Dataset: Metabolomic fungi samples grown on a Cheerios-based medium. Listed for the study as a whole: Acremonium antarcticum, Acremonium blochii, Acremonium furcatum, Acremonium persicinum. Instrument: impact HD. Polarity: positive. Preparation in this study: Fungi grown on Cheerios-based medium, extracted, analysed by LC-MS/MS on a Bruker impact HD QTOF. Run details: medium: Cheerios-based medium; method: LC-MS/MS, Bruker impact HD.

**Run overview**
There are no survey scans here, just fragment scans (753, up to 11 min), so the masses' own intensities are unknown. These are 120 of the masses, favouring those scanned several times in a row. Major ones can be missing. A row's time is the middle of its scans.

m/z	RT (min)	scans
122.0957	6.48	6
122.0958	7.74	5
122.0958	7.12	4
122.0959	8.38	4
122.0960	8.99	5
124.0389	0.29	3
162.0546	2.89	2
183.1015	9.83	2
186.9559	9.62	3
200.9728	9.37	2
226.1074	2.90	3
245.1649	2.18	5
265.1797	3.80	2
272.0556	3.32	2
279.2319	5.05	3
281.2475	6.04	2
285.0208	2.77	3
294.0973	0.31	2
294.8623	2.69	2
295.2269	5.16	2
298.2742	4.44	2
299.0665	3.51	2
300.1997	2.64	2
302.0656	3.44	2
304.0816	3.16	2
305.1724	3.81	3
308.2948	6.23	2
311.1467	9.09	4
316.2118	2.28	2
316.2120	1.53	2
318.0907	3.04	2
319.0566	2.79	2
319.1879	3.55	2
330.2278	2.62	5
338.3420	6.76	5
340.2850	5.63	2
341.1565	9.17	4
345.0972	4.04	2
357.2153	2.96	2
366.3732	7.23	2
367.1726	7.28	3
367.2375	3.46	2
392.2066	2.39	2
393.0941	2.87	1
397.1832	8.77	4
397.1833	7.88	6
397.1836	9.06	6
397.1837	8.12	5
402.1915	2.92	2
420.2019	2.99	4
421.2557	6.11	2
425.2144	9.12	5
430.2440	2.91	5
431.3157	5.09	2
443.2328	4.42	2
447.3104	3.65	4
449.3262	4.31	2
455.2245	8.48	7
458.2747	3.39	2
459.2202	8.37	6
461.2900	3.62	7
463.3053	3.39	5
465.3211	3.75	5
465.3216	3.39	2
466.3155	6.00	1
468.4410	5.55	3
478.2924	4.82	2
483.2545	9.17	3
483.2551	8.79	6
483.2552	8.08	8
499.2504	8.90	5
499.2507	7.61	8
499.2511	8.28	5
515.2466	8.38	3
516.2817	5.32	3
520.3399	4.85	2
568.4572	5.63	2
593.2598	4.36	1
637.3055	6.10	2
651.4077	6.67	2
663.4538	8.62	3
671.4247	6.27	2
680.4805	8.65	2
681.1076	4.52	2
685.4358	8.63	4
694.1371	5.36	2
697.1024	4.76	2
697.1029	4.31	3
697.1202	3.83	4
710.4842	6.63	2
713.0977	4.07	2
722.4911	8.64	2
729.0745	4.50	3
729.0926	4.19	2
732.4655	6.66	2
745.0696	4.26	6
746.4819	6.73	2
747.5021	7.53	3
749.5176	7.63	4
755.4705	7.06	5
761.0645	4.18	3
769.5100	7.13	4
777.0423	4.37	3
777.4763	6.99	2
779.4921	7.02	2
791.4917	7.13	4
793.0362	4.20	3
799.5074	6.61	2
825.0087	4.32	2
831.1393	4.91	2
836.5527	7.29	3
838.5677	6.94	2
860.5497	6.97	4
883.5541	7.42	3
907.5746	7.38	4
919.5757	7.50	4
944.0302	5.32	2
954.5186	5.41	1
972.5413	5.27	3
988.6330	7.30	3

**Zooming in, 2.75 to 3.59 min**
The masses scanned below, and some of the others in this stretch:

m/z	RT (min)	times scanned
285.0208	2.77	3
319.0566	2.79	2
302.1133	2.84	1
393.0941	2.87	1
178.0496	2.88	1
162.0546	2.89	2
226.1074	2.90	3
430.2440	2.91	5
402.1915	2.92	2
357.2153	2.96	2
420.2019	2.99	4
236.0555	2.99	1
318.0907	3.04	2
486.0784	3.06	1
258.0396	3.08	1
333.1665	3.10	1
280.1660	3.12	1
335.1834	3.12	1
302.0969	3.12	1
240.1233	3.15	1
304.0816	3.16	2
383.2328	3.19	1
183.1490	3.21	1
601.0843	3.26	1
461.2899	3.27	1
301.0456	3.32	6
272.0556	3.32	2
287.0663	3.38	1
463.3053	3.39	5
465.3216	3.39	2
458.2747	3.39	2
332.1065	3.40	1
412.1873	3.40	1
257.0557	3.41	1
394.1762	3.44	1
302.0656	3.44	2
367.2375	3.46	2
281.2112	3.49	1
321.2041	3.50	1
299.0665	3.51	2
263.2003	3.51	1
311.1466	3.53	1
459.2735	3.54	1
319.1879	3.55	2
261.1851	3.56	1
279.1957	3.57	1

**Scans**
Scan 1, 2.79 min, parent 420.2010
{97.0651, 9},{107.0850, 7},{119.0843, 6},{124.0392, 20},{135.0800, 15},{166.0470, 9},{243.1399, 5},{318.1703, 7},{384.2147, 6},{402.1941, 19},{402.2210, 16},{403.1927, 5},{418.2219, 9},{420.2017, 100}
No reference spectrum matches. No confident formula. Fragments with one fitting formula: 135.0800 C9H11O+, 124.0392 C6H6NO2+, 107.0850 C8H11+, 97.0651 C6H9O+.

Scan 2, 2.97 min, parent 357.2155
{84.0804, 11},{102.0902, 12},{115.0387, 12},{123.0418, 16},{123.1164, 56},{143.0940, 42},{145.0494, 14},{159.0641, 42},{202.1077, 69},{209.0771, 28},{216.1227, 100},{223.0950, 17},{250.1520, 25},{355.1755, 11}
Probably not a sample metabolite as such: magnesium adduct ion, MgC17H34N2O2Cl+. Confidence 0.51.

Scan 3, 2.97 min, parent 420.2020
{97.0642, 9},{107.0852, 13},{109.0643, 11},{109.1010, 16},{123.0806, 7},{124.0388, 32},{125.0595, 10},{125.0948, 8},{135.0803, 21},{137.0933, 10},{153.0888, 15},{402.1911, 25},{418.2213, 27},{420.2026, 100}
Tentative composition C22H30NO7+. Confidence 0.55.
Peak assignments:
  m/z 420.2026 C22H30NO7+ (precursor)
  m/z 402.1911 C22H28NO6+ (loss of H2O)
  m/z 135.0803 C9H11O+
  m/z 125.0595 C7H9O2+
  m/z 124.0388 C6H6NO2+
  m/z 109.1010 C8H13+
  m/z 109.0643 C7H9O+
  m/z 107.0852 C8H11+
  m/z 97.0642 C6H9O+

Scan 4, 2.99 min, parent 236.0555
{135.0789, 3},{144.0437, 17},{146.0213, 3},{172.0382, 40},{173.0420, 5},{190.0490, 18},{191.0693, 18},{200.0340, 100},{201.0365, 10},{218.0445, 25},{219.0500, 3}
Ion C11H10NO5+, likely [M+H]+ of C11H9NO5; structure open. Confidence 0.80.
Peak assignments:
  m/z 218.0445 C11H8NO4+ (loss of H2O)
  m/z 200.0340 C11H6NO3+ (loss of 2 H2O)
  m/z 190.0490 C10H8NO3+ (loss of CH2O2)
  m/z 172.0382 C10H6NO2+ (loss of CH2O2 + H2O)
  m/z 144.0437 C9H6NO+ (loss of C2H4O4)

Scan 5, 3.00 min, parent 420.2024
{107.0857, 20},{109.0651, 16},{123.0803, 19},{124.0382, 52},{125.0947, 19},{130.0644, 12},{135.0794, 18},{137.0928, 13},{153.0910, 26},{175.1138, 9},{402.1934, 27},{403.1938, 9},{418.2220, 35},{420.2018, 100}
Tentative composition C22H30NO7+. This scan alone may not settle the call. Confidence 0.79.
Peak assignments:
  m/z 420.2018 C22H30NO7+ (precursor)
  m/z 153.0910 C9H13O2+
  m/z 135.0794 C9H11O+
  m/z 130.0644 C9H8N+
  m/z 124.0382 C6H6NO2+
  m/z 109.0651 C7H9O+
  m/z 107.0857 C8H11+
Possible structures for C22H29NO7 [M+H]+ (probability):
  CC(C=CC(O)=C1C(=O)CNC1=O)=CC(C)C1OC2(C)OC(C1C)C(O)C1OC12C 0.10
  none of these 0.90

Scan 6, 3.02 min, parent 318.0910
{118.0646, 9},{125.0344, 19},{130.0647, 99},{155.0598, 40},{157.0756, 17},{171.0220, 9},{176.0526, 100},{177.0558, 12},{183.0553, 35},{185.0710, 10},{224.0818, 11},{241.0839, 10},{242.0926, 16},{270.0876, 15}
Ion C15H16N3O3S+, likely [M+H]+ of C15H15N3O3S; structure open. Confidence 0.98.
Peak assignments:
  m/z 270.0876 C14H12N3O3+ (loss of CH4S)
  m/z 242.0926 C13H12N3O2+ (loss of C2H4OS)
  m/z 241.0839 C13H11N3O2+•
  m/z 224.0818 C13H10N3O+ (loss of C2H6O2S)
  m/z 185.0710 C11H9N2O+
  m/z 183.0553 C11H7N2O+
  m/z 176.0526 C10H10NS+
  m/z 157.0756 C10H9N2+
  m/z 155.0598 C10H7N2+
  m/z 130.0647 C9H8N+
  m/z 125.0344 C5H5N2O2+
  m/z 118.0646 C8H8N+

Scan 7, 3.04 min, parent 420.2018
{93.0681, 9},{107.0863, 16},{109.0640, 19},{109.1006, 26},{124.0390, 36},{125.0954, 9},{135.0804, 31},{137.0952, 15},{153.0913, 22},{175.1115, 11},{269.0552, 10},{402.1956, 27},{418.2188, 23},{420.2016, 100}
Tentative composition C22H30NO7+. Confidence 0.80.
Peak assignments:
  m/z 420.2016 C22H30NO7+ (precursor)
  m/z 175.1115 C12H15O+
  m/z 153.0913 C9H13O2+
  m/z 137.0952 C9H13O+
  m/z 135.0804 C9H11O+
  m/z 125.0954 C8H13O+
  m/z 124.0390 C6H6NO2+
  m/z 109.1006 C8H13+
  m/z 109.0640 C7H9O+
  m/z 107.0863 C8H11+
Possible structures for C22H29NO7 [M+H]+ (probability):
  CC(C=CC(O)=C1C(=O)CNC1=O)=CC(C)C1OC2(C)OC(C1C)C(O)C1OC12C 0.14
  none of these 0.86

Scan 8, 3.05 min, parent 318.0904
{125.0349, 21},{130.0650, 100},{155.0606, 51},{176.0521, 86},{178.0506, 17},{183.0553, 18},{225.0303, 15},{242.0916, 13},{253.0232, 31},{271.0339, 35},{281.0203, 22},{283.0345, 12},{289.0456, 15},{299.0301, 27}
Ion C15H16N3O3S+, likely [M+H]+ of C15H15N3O3S; structure open. Confidence 0.93.
Peak assignments:
  m/z 242.0916 C13H12N3O2+ (loss of C2H4OS)
  m/z 183.0553 C11H7N2O+
  m/z 176.0521 C10H10NS+
  m/z 155.0606 C10H7N2+
  m/z 130.0650 C9H8N+
  m/z 125.0349 C5H5N2O2+

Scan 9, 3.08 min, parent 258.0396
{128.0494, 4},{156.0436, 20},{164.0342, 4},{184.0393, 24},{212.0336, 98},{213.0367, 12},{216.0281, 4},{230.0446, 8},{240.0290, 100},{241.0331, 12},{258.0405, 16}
Ion C13H8NO5+, likely [M+H]+ of C13H7NO5; structure open. Confidence 0.89.
Peak assignments:
  m/z 258.0405 C13H8NO5+ (precursor)
  m/z 230.0446 C12H8NO4+ (loss of CO)
  m/z 216.0281 C11H6NO4+ (loss of C2H2O)
  m/z 184.0393 C11H6NO2+ (loss of C2H2O3)
  m/z 156.0436 C10H6NO+
Possible structures for C13H7NO5 [M+H]+ (probability):
  2,5-dioxo-10H-pyrano[2,3-b]quinoline-3-carboxylic acid, O=C(O)c1cc2c(=O)c3ccccc3[nH]c2oc1=O 0.13
  2,5-dioxo-1H-chromeno[2,3-b]pyridine-3-carboxylic acid, O=C(O)c1cc2c(=O)c3ccccc3oc2[nH]c1=O 0.04
  4,5-dioxo-1H-chromeno[4,3-b]pyridine-3-carboxylic acid, O=C(O)c1c[nH]c2c(c(=O)oc3ccccc32)c1=O 0.04
  none of these 0.79

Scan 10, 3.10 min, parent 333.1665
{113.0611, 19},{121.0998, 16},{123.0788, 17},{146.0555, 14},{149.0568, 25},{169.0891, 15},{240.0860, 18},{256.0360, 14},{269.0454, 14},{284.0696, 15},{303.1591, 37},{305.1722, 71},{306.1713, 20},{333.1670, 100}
Tentative composition C17H26NaO5+. This ion alone may not settle the call.

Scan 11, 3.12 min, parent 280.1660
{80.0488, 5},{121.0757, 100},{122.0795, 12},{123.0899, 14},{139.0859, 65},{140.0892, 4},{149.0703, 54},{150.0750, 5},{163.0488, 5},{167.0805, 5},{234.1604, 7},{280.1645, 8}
Ion C14H22N3O3+, likely [M+H]+ of C14H21N3O3; structure open. Confidence 0.99. Class: Carboxylic acids and derivatives.
Peak assignments:
  m/z 280.1645 C14H22N3O3+ (precursor)
  m/z 234.1604 C13H20N3O+ (loss of CH2O2)
  m/z 167.0805 C8H11N2O2+
  m/z 149.0703 C8H9N2O+
  m/z 139.0859 C7H11N2O+
  m/z 121.0757 C7H9N2+
  m/z 80.0488 C5H6N+
Possible structures for C14H21N3O3 [M+H]+ (probability):
  Cc1nc(C)c(C(=O)NC(CC(C)C)C(=O)O)nc1C 0.07
  CCC(C)C(NC(=O)c1nc(C)c(C)nc1C)C(=O)O 0.04
  none of these 0.89

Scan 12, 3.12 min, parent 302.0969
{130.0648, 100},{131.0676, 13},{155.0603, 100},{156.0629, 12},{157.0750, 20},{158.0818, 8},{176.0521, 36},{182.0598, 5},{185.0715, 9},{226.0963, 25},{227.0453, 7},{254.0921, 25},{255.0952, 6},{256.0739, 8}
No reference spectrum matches. No confident formula. Neutral losses: CH4S to 254.0921. Fragments with one fitting formula: 155.0603 C10H7N2+, 130.0648 C9H8N+.

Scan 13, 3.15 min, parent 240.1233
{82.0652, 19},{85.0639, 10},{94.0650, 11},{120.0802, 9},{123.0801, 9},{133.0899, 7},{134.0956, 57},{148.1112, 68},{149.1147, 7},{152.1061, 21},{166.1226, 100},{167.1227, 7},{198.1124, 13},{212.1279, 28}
Ion C12H18NO4+, likely [M+H]+ of C12H17NO4; structure open. Confidence 0.86.
Peak assignments:
  m/z 212.1279 C11H18NO3+ (loss of CO)
  m/z 198.1124 C10H16NO3+ (loss of C2H2O)
  m/z 166.1226 C10H16NO+ (loss of C2H2O3)
  m/z 152.1061 C9H14NO+ (loss of C3H4O3)
  m/z 148.1112 C10H14N+ (loss of C2H4O4)
  m/z 134.0956 C9H12N+
  m/z 120.0802 C8H10N+
  m/z 94.0650 C6H8N+
  m/z 85.0639 C5H9O+
  m/z 82.0652 C5H8N+

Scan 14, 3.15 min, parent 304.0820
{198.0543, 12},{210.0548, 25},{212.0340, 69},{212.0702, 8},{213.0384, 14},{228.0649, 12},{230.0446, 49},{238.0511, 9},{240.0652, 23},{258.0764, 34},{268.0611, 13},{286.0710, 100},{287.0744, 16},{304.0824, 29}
Ion C15H14NO6+, likely [M+H]+ of C15H13NO6; structure open. Confidence 0.97.
Peak assignments:
  m/z 304.0824 C15H14NO6+ (precursor)
  m/z 286.0710 C15H12NO5+ (loss of H2O)
  m/z 258.0764 C14H12NO4+ (loss of CH2O2)
  m/z 240.0652 C14H10NO3+ (loss of CH2O2 + H2O)
  m/z 230.0446 C12H8NO4+ (loss of C3H6O2)
  m/z 228.0649 C13H10NO3+ (loss of C2H4O3)
  m/z 212.0702 C13H10NO2+ (loss of C2H4O4)
  m/z 210.0548 C13H8NO2+ (loss of C2H6O4)
  m/z 198.0543 C12H8NO2+

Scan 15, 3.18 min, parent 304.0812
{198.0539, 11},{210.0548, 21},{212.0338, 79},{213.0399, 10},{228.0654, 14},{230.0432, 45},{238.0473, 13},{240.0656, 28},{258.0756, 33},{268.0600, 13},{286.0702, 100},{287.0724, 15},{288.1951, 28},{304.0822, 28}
Ion C15H14NO6+, likely [M+H]+ of C15H13NO6; structure open. Confidence 0.95.
Peak assignments:
  m/z 304.0822 C15H14NO6+ (precursor)
  m/z 286.0702 C15H12NO5+ (loss of H2O)
  m/z 268.0600 C15H10NO4+ (loss of 2 H2O)
  m/z 258.0756 C14H12NO4+ (loss of CH2O2)
  m/z 240.0656 C14H10NO3+ (loss of CH2O2 + H2O)
  m/z 238.0473 C11H10O6+•
  m/z 228.0654 C13H10NO3+ (loss of C2H4O3)
  m/z 210.0548 C13H8NO2+ (loss of C2H6O4)
  m/z 198.0539 C12H8NO2+

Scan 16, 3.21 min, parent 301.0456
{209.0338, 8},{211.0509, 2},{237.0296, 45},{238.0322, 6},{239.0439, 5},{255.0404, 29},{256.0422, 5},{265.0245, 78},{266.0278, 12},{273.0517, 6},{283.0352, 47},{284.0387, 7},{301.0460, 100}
Ion C14H9N2O6+, likely [M+H]+ of C14H8N2O6; structure open. Confidence 0.99.
Peak assignments:
  m/z 301.0460 C14H9N2O6+ (precursor)
  m/z 255.0404 C13H7N2O4+ (loss of CH2O2)
  m/z 239.0439 C13H7N2O3+ (loss of CH2O3)

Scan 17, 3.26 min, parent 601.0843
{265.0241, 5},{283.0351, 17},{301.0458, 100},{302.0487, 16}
Ion C28H17N4O12+, likely [2M+H]+ of C14H8N2O6; structure open. This ion alone may not settle the call. Confidence 0.89.
Peak assignments:
  m/z 301.0458 C14H9N2O6+

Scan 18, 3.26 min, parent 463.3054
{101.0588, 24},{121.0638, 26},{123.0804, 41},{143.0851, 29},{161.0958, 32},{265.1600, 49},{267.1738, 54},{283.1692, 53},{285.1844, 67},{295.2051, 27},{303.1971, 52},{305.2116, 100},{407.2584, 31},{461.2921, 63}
Ion formula C27H43O6+; adduct and structure open.

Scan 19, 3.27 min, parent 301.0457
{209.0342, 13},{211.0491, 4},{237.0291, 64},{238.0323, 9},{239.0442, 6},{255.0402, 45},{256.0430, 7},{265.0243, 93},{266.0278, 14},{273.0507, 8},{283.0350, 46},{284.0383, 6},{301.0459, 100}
Ion formula C14H9N2O6+; adduct and structure open. Confidence 1.00.
Peak assignments:
  m/z 301.0459 C14H9N2O6+ (precursor)
  m/z 273.0507 C13H9N2O5+ (loss of CO)
  m/z 255.0402 C13H7N2O4+ (loss of CH2O2)
  m/z 239.0442 C13H7N2O3+ (loss of CH2O3)
  m/z 211.0491 C12H7N2O2+ (loss of C2H2O4)

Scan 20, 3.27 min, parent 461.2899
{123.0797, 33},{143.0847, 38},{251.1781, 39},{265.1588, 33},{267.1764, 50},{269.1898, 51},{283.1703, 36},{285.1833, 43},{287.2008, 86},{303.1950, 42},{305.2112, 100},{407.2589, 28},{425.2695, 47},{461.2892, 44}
Ion C27H41O6+, likely [M+H]+ of C27H40O6; structure open. Confidence 0.82. Class: Steroids and steroid derivatives.
Peak assignments:
  m/z 461.2892 C27H41O6+ (precursor)
  m/z 305.2112 C19H29O3+
  m/z 303.1950 C19H27O3+
  m/z 287.2008 C19H27O2+
  m/z 269.1898 C19H25O+
  m/z 251.1781 C19H23+
  m/z 143.0847 C11H11+
Possible structures for C27H40O6 [M+H]+ (probability):
  C=C1COC2(OC3CC4C5CC=C6CC(O)CC(O)C6(C)C5CCC4(C)C3C2C)C(O)C1O 0.07
  CC1COC2(OC3CC4C5CC(=O)C6CC(O)C(O)CC6(C)C5CCC4(C)C3C2C)C(=O)C1 0.06
  none of these 0.87

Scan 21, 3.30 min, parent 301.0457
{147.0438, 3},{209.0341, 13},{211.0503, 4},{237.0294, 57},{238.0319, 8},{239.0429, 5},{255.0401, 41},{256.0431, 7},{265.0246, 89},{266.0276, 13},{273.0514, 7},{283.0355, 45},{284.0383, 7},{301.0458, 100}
Ion C14H9N2O6+, likely [M+H]+ of C14H8N2O6; structure open. Confidence 0.99.
Peak assignments:
  m/z 301.0458 C14H9N2O6+ (precursor)
  m/z 255.0401 C13H7N2O4+ (loss of CH2O2)

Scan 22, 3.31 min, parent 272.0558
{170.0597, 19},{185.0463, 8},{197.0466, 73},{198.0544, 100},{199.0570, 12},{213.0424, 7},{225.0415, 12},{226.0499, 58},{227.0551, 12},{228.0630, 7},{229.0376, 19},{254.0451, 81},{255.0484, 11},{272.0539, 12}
Ion C14H10NO5+, likely [M+H]+ of C14H9NO5; structure open. Confidence 0.94.
Peak assignments:
  m/z 272.0539 C14H10NO5+ (precursor)
  m/z 254.0451 C14H8NO4+ (loss of H2O)
  m/z 226.0499 C13H8NO3+ (loss of CH2O2)
  m/z 225.0415 C13H7NO3+•
  m/z 198.0544 C12H8NO2+ (loss of C2H2O3)
  m/z 197.0466 C12H7NO2+•
  m/z 170.0597 C11H8NO+

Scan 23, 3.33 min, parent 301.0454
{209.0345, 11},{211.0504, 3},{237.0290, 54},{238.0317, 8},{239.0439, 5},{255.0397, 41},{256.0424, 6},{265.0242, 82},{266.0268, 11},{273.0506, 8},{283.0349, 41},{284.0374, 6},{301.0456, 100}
Ion C14H9N2O6+, likely [M+H]+ of C14H8N2O6; structure open. Confidence 0.99.
Peak assignments:
  m/z 301.0456 C14H9N2O6+ (precursor)
  m/z 273.0506 C13H9N2O5+ (loss of CO)
  m/z 255.0397 C13H7N2O4+ (loss of CH2O2)
  m/z 239.0439 C13H7N2O3+ (loss of CH2O3)

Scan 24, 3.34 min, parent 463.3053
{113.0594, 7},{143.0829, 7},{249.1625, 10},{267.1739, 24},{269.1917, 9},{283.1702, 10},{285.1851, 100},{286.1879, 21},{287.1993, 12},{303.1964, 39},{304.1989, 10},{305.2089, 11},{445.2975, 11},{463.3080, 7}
Ion formula C27H43O6+; adduct and structure open. This scan alone may not settle the call.

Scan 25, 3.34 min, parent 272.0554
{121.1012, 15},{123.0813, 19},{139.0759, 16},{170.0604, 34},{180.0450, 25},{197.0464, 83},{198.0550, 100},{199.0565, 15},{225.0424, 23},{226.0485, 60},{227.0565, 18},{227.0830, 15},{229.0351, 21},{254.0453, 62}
Ion C14H10NO5+, likely [M+H]+ of C14H9NO5; structure open. Confidence 0.92.
Peak assignments:
  m/z 227.0565 C13H9NO3+•
  m/z 226.0485 C13H8NO3+ (loss of CH2O2)
  m/z 225.0424 C13H7NO3+•
  m/z 198.0550 C12H8NO2+ (loss of C2H2O3)
  m/z 197.0464 C12H7NO2+•
  m/z 170.0604 C11H8NO+

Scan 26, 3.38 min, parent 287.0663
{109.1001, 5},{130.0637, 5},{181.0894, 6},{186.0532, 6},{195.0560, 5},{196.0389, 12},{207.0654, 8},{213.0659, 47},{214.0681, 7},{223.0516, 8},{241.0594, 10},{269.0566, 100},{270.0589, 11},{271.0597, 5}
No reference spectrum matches. Tentative formulas, best first: C9H16N2NaO5S+ 0.10. Neutral losses: C2H2O3 to 213.0659.

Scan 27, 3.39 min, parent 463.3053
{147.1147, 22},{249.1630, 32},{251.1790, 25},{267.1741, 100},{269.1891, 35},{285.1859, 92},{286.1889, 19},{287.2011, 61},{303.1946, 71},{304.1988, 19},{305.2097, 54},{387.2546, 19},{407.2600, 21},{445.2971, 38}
Ion C27H43O6+, likely [M+H]+ of C27H42O6; structure open.

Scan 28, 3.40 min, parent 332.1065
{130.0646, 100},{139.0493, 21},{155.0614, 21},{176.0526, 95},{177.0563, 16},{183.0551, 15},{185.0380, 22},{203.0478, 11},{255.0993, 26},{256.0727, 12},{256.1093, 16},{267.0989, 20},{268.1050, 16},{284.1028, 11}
Ion C16H18N3O3S+, likely [M+H]+ of C16H17N3O3S; structure open. Confidence 0.95.
Peak assignments:
  m/z 284.1028 C15H14N3O3+ (loss of CH4S)
  m/z 267.0989 C15H13N3O2+•
  m/z 255.0993 C14H13N3O2+•
  m/z 183.0551 C11H7N2O+
  m/z 176.0526 C10H10NS+
  m/z 139.0493 C6H7N2O2+
  m/z 130.0646 C9H8N+
Possible structures for C16H17N3O3S [M+H]+ (probability):
  CSC1(CO)C(=O)NC(=Cc2c[nH]c3ccccc23)C(=O)N1C 0.18
  none of these 0.82

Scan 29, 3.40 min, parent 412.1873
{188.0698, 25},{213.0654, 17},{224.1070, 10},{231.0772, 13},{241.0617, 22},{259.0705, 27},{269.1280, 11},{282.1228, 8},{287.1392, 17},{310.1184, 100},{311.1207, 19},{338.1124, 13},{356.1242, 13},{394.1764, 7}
Ion C22H26N3O5+, likely [M+H]+ of C22H25N3O5; structure open. Confidence 0.99.
Peak assignments:
  m/z 394.1764 C22H24N3O4+ (loss of H2O)
  m/z 356.1242 C18H18N3O5+ (loss of C4H8)
  m/z 338.1124 C18H16N3O4+ (loss of C4H10O)
  m/z 310.1184 C17H16N3O3+
  m/z 287.1392 C16H19N2O3+
  m/z 282.1228 C16H16N3O2+
  m/z 269.1280 C16H17N2O2+
  m/z 259.0705 C13H11N2O4+
  m/z 224.1070 C15H14NO+
  m/z 213.0654 C12H9N2O2+
  m/z 188.0698 C11H10NO2+
Possible structures (probability):
  12,13-dihydroxyfumitremorgin C, COc1ccc2c3c([nH]c2c1)C(C=C(C)C)N1C(=O)C2CCCN2C(=O)C1(O)C3O as [M+H]+ 0.23
  12beta-hydroxyverruculogen TR-2, COc1ccc2c3c([nH]c2c1)C(CC(C)(C)O)N1C(=O)C2CCCN2C(=O)C1(O)C3O as [M+H-H2O]+ 0.04
  COc1ccc2c3c([nH]c2c1)C(CC(C)(C)O)N1C(=O)C2CCCN2C(=O)C1=C3O as [M+H]+ (in silico) 0.03
  none of these 0.70

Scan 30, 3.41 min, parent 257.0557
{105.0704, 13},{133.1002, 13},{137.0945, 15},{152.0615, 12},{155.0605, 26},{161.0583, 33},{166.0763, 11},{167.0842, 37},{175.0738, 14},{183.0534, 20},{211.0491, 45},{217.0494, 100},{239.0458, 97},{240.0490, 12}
Ion C13H9N2O4+, likely [M+H]+ of C13H8N2O4; structure open.

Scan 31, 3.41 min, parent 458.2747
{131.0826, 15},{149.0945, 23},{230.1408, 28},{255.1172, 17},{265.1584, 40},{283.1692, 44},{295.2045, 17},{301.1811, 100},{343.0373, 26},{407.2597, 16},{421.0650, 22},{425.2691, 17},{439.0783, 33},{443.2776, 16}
Ion formula C23H40NO8+; adduct and structure open. This scan alone may not settle the call. Some main peaks are unassigned, so the spectrum may be mixed.

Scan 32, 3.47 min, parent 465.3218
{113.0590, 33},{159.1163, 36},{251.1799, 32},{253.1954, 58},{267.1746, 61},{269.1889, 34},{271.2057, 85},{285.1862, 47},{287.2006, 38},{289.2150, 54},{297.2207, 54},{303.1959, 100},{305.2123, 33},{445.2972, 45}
Tentative composition C27H45O6+.

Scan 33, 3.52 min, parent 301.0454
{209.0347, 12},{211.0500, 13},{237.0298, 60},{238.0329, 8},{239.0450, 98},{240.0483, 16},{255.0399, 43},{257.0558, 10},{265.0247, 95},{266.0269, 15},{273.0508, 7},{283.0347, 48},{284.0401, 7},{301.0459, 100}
Ion C14H9N2O6+, likely [M+H]+ of C14H8N2O6; structure open. Confidence 0.96.
Peak assignments:
  m/z 301.0459 C14H9N2O6+ (precursor)
  m/z 273.0508 C13H9N2O5+ (loss of CO)
  m/z 257.0558 C13H9N2O4+ (loss of CO2)
  m/z 255.0399 C13H7N2O4+ (loss of CH2O2)
  m/z 239.0450 C13H7N2O3+ (loss of CH2O3)
  m/z 211.0500 C12H7N2O2+ (loss of C2H2O4)

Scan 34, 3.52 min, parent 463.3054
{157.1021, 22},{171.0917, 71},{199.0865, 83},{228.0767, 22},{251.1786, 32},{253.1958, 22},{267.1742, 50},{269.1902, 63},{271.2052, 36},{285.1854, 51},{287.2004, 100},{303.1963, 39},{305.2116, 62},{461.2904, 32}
Ion C27H43O6+, likely [M+H]+ of C27H42O6; structure open.

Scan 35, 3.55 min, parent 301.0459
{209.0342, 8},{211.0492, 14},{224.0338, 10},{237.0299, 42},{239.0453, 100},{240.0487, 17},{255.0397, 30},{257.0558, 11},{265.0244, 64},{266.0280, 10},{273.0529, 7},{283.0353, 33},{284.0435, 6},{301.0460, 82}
Ion C14H9N2O6+, likely [M+H]+ of C14H8N2O6; structure open. Confidence 0.95.
Peak assignments:
  m/z 301.0460 C14H9N2O6+ (precursor)
  m/z 257.0558 C13H9N2O4+ (loss of CO2)
  m/z 255.0397 C13H7N2O4+ (loss of CH2O2)
  m/z 239.0453 C13H7N2O3+ (loss of CH2O3)
  m/z 211.0492 C12H7N2O2+ (loss of C2H2O4)

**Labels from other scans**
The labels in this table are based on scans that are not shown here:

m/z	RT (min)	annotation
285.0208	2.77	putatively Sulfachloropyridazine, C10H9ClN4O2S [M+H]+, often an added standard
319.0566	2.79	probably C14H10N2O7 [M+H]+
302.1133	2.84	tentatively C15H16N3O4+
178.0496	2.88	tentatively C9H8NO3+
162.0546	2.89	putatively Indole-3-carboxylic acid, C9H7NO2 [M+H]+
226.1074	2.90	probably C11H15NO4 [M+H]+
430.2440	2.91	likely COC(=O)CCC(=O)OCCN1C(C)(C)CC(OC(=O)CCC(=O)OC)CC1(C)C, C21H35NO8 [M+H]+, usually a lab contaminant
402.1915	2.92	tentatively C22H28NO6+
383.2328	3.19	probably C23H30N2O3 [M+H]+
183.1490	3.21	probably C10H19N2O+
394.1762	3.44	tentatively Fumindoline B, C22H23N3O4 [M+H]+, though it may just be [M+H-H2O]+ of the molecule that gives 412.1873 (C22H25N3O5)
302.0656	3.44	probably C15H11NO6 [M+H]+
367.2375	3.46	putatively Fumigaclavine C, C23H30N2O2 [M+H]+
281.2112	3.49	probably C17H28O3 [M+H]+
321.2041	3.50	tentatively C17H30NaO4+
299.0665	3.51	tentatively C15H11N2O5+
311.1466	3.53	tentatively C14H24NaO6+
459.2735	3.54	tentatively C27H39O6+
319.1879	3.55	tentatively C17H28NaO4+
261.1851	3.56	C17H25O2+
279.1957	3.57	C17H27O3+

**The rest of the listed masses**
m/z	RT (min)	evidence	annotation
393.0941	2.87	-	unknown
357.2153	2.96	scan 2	probably a magnesium adduct ion
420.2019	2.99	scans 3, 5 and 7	tentatively C22H30NO7+
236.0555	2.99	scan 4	probably C11H9NO5 [M+H]+
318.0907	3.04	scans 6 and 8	probably C15H15N3O3S [M+H]+
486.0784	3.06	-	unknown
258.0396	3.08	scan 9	probably C13H7NO5 [M+H]+
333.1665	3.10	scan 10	tentatively C17H26NaO5+
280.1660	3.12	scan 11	probably C14H21N3O3 [M+H]+
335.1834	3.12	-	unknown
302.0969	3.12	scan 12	unknown
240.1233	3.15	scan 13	probably C12H17NO4 [M+H]+
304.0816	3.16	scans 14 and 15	probably C15H13NO6 [M+H]+
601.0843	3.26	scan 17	probably C14H8N2O6 [2M+H]+
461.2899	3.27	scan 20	probably C27H40O6 [M+H]+
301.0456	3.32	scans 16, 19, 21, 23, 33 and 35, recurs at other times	probably C14H8N2O6 [M+H]+ (perhaps background, or a peak's tail)
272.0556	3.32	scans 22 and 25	probably C14H9NO5 [M+H]+
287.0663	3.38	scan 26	unknown
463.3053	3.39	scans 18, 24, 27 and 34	probably C27H42O6 [M+H]+
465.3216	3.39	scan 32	tentatively C27H45O6+
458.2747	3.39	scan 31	probably C23H40NO8+ (the spectrum may be mixed)
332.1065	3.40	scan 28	probably C16H17N3O3S [M+H]+
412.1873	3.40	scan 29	probably C22H25N3O5 [M+H]+
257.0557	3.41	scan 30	probably C13H8N2O4 [M+H]+
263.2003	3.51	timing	probably [M+H-H2O]+ of the molecule that gives 281.2112 (C17H28O3)

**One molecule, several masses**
- At 3.49 min, 2 masses probably come from one molecule, C17H28O3: 281.2112 [M+H]+ and 263.2003 [M+H-H2O]+.